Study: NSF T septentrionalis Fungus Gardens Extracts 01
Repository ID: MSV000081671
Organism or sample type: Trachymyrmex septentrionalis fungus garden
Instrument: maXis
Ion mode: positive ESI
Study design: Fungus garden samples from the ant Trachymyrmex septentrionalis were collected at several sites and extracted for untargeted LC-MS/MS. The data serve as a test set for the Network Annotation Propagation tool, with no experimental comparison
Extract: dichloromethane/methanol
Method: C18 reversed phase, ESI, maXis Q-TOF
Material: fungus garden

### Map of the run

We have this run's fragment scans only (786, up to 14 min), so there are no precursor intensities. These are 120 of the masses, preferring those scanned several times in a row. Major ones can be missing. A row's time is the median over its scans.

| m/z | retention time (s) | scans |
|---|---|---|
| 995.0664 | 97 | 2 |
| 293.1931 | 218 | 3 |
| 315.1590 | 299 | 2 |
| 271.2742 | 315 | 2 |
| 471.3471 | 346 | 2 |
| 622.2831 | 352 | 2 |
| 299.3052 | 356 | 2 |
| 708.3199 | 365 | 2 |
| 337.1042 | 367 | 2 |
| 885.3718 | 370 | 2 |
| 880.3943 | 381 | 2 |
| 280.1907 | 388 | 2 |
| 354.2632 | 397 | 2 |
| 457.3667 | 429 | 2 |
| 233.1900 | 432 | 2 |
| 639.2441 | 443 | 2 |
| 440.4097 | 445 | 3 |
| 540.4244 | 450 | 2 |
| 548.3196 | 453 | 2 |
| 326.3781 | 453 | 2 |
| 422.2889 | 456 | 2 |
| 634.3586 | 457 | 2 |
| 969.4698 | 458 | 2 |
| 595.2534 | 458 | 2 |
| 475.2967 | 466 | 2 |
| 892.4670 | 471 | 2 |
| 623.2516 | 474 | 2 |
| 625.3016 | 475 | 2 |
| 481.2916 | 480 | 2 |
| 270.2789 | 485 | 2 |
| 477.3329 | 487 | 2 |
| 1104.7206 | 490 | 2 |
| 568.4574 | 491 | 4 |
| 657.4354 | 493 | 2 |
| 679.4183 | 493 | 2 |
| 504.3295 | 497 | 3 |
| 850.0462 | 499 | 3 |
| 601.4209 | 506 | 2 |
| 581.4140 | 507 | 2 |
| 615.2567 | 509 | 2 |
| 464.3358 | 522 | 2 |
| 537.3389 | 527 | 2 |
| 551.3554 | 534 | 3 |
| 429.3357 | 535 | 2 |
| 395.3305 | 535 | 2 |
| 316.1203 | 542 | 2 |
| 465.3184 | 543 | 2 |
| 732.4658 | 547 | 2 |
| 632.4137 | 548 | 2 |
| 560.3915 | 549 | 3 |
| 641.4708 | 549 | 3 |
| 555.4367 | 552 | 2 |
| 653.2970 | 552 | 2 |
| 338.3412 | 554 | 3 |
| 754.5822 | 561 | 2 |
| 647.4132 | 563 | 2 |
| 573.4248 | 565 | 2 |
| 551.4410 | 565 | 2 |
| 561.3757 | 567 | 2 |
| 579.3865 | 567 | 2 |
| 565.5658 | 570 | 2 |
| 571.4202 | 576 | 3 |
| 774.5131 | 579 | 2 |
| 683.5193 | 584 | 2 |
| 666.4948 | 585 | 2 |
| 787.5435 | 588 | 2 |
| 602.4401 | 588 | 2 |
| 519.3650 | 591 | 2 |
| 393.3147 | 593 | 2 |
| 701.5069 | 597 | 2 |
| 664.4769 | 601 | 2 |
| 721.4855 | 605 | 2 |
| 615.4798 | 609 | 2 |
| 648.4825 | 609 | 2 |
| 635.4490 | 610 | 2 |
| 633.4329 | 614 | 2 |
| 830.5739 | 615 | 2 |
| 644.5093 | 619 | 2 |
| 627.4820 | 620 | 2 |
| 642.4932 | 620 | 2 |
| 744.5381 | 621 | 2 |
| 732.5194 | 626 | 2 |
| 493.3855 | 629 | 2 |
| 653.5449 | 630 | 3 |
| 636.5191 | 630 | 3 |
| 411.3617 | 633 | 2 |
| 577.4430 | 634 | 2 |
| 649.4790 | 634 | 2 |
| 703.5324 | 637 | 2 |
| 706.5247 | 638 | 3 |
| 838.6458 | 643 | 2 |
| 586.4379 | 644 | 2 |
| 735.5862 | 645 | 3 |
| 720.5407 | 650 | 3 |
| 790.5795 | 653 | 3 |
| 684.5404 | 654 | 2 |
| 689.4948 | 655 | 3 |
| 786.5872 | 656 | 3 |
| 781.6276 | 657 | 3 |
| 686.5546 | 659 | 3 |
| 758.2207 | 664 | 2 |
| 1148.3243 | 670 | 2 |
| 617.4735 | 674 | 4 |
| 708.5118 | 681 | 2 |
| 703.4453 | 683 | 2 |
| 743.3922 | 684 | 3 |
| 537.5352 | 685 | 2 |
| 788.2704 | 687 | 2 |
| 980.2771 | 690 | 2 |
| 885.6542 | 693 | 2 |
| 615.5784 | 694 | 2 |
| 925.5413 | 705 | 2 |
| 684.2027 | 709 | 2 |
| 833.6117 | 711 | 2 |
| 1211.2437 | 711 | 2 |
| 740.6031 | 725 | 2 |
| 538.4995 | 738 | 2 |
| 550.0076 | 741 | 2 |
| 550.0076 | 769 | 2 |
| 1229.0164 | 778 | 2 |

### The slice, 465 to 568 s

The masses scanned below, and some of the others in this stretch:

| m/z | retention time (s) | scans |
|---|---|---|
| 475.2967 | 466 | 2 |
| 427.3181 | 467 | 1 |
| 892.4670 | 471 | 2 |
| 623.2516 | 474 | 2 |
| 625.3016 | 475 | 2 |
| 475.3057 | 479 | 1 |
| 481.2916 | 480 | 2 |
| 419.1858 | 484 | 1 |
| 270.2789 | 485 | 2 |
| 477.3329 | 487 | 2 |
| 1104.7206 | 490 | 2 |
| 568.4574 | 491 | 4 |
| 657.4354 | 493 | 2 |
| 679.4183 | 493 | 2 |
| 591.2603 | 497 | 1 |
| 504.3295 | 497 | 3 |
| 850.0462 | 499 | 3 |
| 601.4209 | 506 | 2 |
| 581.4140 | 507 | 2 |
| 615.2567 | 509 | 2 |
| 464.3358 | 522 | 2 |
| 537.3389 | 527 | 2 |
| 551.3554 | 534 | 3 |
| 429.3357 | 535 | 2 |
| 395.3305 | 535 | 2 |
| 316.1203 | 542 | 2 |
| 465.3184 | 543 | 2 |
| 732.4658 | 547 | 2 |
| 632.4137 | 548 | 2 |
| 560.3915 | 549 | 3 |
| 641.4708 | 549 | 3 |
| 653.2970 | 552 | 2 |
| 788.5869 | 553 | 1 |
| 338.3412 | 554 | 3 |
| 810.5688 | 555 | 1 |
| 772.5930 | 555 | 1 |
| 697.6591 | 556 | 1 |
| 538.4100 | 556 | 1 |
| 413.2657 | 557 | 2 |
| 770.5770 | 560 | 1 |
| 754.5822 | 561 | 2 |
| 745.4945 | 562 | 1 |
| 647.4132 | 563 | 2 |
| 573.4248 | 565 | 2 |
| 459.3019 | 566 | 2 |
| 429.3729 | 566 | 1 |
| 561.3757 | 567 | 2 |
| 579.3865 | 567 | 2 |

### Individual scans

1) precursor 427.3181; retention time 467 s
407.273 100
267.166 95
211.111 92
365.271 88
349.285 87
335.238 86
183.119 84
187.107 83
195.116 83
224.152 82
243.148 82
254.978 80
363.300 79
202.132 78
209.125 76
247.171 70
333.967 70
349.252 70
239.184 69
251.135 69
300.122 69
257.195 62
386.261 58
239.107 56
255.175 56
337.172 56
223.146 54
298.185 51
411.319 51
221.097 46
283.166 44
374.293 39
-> Ion formula probably C28H43O3+. This scan alone may not settle the call.

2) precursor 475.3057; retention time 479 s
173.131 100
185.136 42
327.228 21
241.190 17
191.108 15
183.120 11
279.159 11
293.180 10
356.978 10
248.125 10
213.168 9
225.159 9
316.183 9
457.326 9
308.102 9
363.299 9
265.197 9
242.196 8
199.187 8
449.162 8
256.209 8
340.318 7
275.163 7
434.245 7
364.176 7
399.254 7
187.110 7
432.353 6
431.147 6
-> Ion formula probably C28H43O6+. This ion alone may not settle the call. Some main peaks are unassigned, so the spectrum may be mixed.

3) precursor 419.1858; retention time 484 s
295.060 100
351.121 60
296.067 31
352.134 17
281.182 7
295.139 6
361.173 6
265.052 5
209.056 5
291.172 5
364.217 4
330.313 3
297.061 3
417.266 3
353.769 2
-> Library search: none. No confident formula.

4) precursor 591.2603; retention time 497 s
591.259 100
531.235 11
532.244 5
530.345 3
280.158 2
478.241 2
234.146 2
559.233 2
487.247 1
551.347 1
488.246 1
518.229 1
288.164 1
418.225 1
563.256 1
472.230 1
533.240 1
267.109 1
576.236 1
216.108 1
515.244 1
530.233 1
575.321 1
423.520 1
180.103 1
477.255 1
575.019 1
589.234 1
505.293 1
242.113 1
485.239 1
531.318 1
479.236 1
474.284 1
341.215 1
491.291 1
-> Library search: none. Ranked ion formulas (unconfirmed): C30H38F3N4O3S+, score 0.09. Losses from the precursor: CH4O to 559.233.

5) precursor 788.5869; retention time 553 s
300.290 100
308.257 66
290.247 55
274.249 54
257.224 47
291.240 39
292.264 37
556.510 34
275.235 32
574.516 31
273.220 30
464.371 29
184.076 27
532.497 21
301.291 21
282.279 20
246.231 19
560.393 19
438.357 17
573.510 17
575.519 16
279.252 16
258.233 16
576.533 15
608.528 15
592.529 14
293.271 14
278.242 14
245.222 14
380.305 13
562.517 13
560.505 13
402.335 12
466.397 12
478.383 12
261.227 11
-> Fragment formulas: 308.257 C19H34NO2+, 300.290 C18H38NO2+, 290.247 C19H32NO+. A weak lead: HexCer 37:2;O5, C43H81NO11, [M+H]+.

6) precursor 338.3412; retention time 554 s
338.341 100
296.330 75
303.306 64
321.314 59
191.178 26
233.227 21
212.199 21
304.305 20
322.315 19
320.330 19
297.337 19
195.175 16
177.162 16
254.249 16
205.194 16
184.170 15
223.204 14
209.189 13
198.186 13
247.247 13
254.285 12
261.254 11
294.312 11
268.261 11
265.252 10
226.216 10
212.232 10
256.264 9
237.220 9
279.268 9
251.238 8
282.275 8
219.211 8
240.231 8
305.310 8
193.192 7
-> Assigned ions: 321.314 C22H41O+, 320.330 C22H42N+, 296.330 C20H42N+, 195.175 C13H23O+. A weak lead: FA 22:1 amide, C22H43NO, [M+H]+.

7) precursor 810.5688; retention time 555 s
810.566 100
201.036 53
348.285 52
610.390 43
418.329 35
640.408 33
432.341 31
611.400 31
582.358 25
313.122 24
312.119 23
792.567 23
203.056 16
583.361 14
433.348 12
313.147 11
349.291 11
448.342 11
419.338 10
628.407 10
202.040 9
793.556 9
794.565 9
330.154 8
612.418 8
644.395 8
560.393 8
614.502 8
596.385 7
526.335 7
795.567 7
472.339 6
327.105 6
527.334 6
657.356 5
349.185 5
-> Elutes with scan 5, and the two masses fit one molecule, C43H81NO11, as [M+H]+ there and [M+Na]+ here. The ion is then C43H81NNaO11+.

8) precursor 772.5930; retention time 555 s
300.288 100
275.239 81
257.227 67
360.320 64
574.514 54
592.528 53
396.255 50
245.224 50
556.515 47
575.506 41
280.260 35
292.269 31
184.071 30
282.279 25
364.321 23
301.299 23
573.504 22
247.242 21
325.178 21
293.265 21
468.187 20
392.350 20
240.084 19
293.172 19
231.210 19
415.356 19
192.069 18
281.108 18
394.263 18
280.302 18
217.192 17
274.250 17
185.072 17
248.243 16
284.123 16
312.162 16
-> Assigned product ions: 592.528 C37H70NO4+, 300.288 C18H38NO2+, 257.227 C19H29+. Ion formula probably C43H82NO10+.

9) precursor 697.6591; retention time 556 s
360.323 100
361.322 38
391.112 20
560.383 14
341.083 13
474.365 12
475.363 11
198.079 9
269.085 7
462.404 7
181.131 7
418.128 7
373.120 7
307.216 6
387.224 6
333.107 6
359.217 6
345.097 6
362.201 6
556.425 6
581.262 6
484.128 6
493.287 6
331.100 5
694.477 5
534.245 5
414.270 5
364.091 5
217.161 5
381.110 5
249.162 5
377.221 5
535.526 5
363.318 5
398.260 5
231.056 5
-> Elutes with scan 6, and together they fit one molecule, C22H43NO, as [M+H]+ there and [2M+Na]+ here. That would make the ion C44H86N2NaO2+.

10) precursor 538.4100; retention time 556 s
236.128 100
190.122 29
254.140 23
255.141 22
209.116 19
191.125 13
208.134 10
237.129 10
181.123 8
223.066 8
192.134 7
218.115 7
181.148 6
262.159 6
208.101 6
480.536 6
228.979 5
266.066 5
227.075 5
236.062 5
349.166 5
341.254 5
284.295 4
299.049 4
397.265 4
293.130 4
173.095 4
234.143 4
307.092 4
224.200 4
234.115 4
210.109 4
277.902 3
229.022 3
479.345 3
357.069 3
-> Fragment formulas: 254.140 C13H20NO4+, 236.128 C13H18NO3+, 209.116 C12H17O3+, 190.122 C12H16NO+. Ion formula probably C31H56NO6+.

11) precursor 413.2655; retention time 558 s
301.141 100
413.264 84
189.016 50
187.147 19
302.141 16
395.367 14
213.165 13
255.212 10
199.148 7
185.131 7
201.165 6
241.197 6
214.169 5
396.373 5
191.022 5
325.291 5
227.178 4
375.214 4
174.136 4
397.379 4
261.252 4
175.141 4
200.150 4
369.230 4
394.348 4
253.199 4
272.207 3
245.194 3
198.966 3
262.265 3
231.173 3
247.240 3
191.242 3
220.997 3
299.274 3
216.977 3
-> Fragment formulas: 301.141 C16H22NaO4+, 189.016 C8H6NaO4+, 187.147 C14H19+. C24H38NaO4+; most likely C24H38O4 as [M+Na]+. No structure assigned. Class: Benzene and substituted derivatives.
Possible structures for C24H38O4 [M+Na]+ (probability): Dioctyl Phthalate, CCCCCCCCOC(=O)c1ccccc1C(=O)OCCCCCCCC 18%; Diisooctyl phthalate, CC(C)CCCCCOC(=O)c1ccccc1C(=O)OCCCCCC(C)C 4%; CCCCCCC(C)OC(=O)c1ccccc1C(=O)OC(C)CCCCCC 3%; none of these 75%

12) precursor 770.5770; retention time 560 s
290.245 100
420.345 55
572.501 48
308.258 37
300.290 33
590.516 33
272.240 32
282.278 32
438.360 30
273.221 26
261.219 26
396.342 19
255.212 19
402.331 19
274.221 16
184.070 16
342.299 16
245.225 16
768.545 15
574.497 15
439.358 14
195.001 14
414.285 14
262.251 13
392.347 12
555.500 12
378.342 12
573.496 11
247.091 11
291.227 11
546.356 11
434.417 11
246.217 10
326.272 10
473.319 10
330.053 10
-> Peaks explained: 590.516 C37H68NO4+, 308.258 C19H34NO2+, 300.290 C18H38NO2+. Ion formula probably C43H80NO10+. Class: Sphingolipids.

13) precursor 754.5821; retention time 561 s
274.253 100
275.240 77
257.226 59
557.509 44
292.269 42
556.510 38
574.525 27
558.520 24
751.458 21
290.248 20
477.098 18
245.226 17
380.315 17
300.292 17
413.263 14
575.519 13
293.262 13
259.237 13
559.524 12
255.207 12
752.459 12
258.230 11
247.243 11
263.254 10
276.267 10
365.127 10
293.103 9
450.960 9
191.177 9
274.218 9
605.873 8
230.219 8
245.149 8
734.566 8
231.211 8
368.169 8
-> Assigned product ions: 557.509 C41H65+, 556.510 C37H66NO2+, 274.253 C19H32N+, 257.226 C19H29+. C43H80NO9+; most likely C43H79NO9 as [M+H]+. No structure assigned. Class: Sphingolipids.

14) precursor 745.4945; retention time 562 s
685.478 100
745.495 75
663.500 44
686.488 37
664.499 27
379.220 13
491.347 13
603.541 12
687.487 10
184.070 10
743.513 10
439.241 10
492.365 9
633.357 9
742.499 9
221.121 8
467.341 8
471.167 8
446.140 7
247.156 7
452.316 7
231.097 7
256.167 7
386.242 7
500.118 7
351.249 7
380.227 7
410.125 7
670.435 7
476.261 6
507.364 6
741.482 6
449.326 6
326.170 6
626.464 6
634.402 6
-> Ion formula probably C38H75NaO10P+.

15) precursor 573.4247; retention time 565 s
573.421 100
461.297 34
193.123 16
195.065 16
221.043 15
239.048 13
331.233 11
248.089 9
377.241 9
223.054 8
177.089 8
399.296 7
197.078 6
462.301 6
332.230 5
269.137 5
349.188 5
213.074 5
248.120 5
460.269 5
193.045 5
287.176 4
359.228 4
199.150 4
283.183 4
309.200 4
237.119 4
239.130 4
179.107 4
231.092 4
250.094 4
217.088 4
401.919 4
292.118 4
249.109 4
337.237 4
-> Ion formula probably C32H58N2NaO5+. This ion alone may not settle the call.

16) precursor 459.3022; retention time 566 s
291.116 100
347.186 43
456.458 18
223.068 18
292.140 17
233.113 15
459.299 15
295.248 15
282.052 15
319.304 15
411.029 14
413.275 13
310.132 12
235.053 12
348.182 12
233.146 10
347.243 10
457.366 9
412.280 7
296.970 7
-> Ion formula probably C28H44O3P+. This scan alone may not settle the call.

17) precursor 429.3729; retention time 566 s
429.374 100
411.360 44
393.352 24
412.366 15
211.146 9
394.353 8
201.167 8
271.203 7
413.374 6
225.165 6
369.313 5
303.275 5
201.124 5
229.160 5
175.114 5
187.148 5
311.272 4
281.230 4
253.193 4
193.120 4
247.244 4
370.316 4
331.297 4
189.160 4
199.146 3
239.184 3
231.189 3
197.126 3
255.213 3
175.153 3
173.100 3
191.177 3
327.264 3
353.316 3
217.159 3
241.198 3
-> Ion formula C29H49O2+; adduct and structure open. This scan alone may not settle the call.

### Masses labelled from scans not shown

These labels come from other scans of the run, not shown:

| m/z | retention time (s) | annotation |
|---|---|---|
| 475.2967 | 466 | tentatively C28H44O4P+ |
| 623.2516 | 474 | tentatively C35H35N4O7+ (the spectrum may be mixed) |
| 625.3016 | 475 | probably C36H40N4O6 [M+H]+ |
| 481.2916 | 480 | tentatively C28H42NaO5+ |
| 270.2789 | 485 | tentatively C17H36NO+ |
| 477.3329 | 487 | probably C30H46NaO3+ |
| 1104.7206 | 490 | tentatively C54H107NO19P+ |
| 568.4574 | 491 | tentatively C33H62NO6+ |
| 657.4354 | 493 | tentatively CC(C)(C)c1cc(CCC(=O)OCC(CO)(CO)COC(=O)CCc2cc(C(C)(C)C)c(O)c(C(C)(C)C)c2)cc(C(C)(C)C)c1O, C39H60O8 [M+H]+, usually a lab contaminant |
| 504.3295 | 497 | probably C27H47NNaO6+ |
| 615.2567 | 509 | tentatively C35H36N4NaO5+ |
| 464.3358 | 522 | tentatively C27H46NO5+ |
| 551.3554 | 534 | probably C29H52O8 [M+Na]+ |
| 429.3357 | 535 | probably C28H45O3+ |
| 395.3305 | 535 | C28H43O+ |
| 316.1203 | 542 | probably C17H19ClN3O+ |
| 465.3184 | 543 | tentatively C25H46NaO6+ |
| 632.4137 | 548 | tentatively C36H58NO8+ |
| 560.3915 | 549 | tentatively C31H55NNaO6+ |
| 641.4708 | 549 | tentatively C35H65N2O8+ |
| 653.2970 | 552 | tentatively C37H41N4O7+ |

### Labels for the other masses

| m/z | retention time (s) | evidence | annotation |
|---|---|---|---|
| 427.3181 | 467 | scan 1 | tentatively C28H43O3+ |
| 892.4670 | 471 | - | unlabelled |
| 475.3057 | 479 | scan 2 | tentatively C28H43O6+ (the spectrum may be mixed) |
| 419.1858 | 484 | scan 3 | unlabelled |
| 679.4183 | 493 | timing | probably [M+Na]+ of the molecule that gives 657.4354 (C39H60O8), usually a lab contaminant |
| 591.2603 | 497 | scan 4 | unlabelled |
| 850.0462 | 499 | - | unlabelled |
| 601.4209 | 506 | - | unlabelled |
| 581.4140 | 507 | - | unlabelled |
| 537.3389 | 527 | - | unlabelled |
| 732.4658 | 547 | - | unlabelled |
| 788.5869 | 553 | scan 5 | tentatively HexCer 37:2;O5, C43H81NO11 [M+H]+ |
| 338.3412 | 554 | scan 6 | tentatively FA 22:1 amide, C22H43NO [M+H]+, usually a lab contaminant |
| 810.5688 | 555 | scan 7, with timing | probably [M+Na]+ of the molecule that gives 788.5869 (tentatively HexCer 37:2;O5) |
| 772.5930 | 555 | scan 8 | tentatively C43H82NO10+ |
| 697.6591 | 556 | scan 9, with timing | probably [2M+Na]+ of the molecule that gives 338.3412 (tentatively FA 22:1 amide), usually a lab contaminant |
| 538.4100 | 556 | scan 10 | tentatively C31H56NO6+ |
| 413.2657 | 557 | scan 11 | probably C24H38O4 [M+Na]+ |
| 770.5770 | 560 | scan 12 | tentatively C43H80NO10+ |
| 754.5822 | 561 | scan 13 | probably C43H79NO9 [M+H]+ |
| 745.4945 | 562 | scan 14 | tentatively C38H75NaO10P+ |
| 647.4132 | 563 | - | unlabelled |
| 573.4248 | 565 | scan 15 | tentatively C32H58N2NaO5+ |
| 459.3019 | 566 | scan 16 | tentatively C28H44O3P+ |
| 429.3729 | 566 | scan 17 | probably C29H49O2+ |
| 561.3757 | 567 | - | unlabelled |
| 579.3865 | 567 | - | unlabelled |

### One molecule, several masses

- At 493 s, 2 masses probably come from one molecule, tentatively CC(C)(C)c1cc(CCC(=O)OCC(CO)(CO)COC(=O)CCc2cc(C(C)(C)C)c(O)c(C(C)(C)C)c2)cc(C(C)(C)C)c1O (C39H60O8), usually a lab contaminant: 657.4354 [M+H]+ and 679.4183 [M+Na]+.
- At 553 s, 2 masses probably come from one molecule, tentatively HexCer 37:2;O5 (C43H81NO11): 788.5869 [M+H]+ and 810.5688 [M+Na]+.
- At 554 s, 2 masses probably come from one molecule, tentatively FA 22:1 amide (C22H43NO), usually a lab contaminant: 338.3412 [M+H]+ and 697.6591 [2M+Na]+.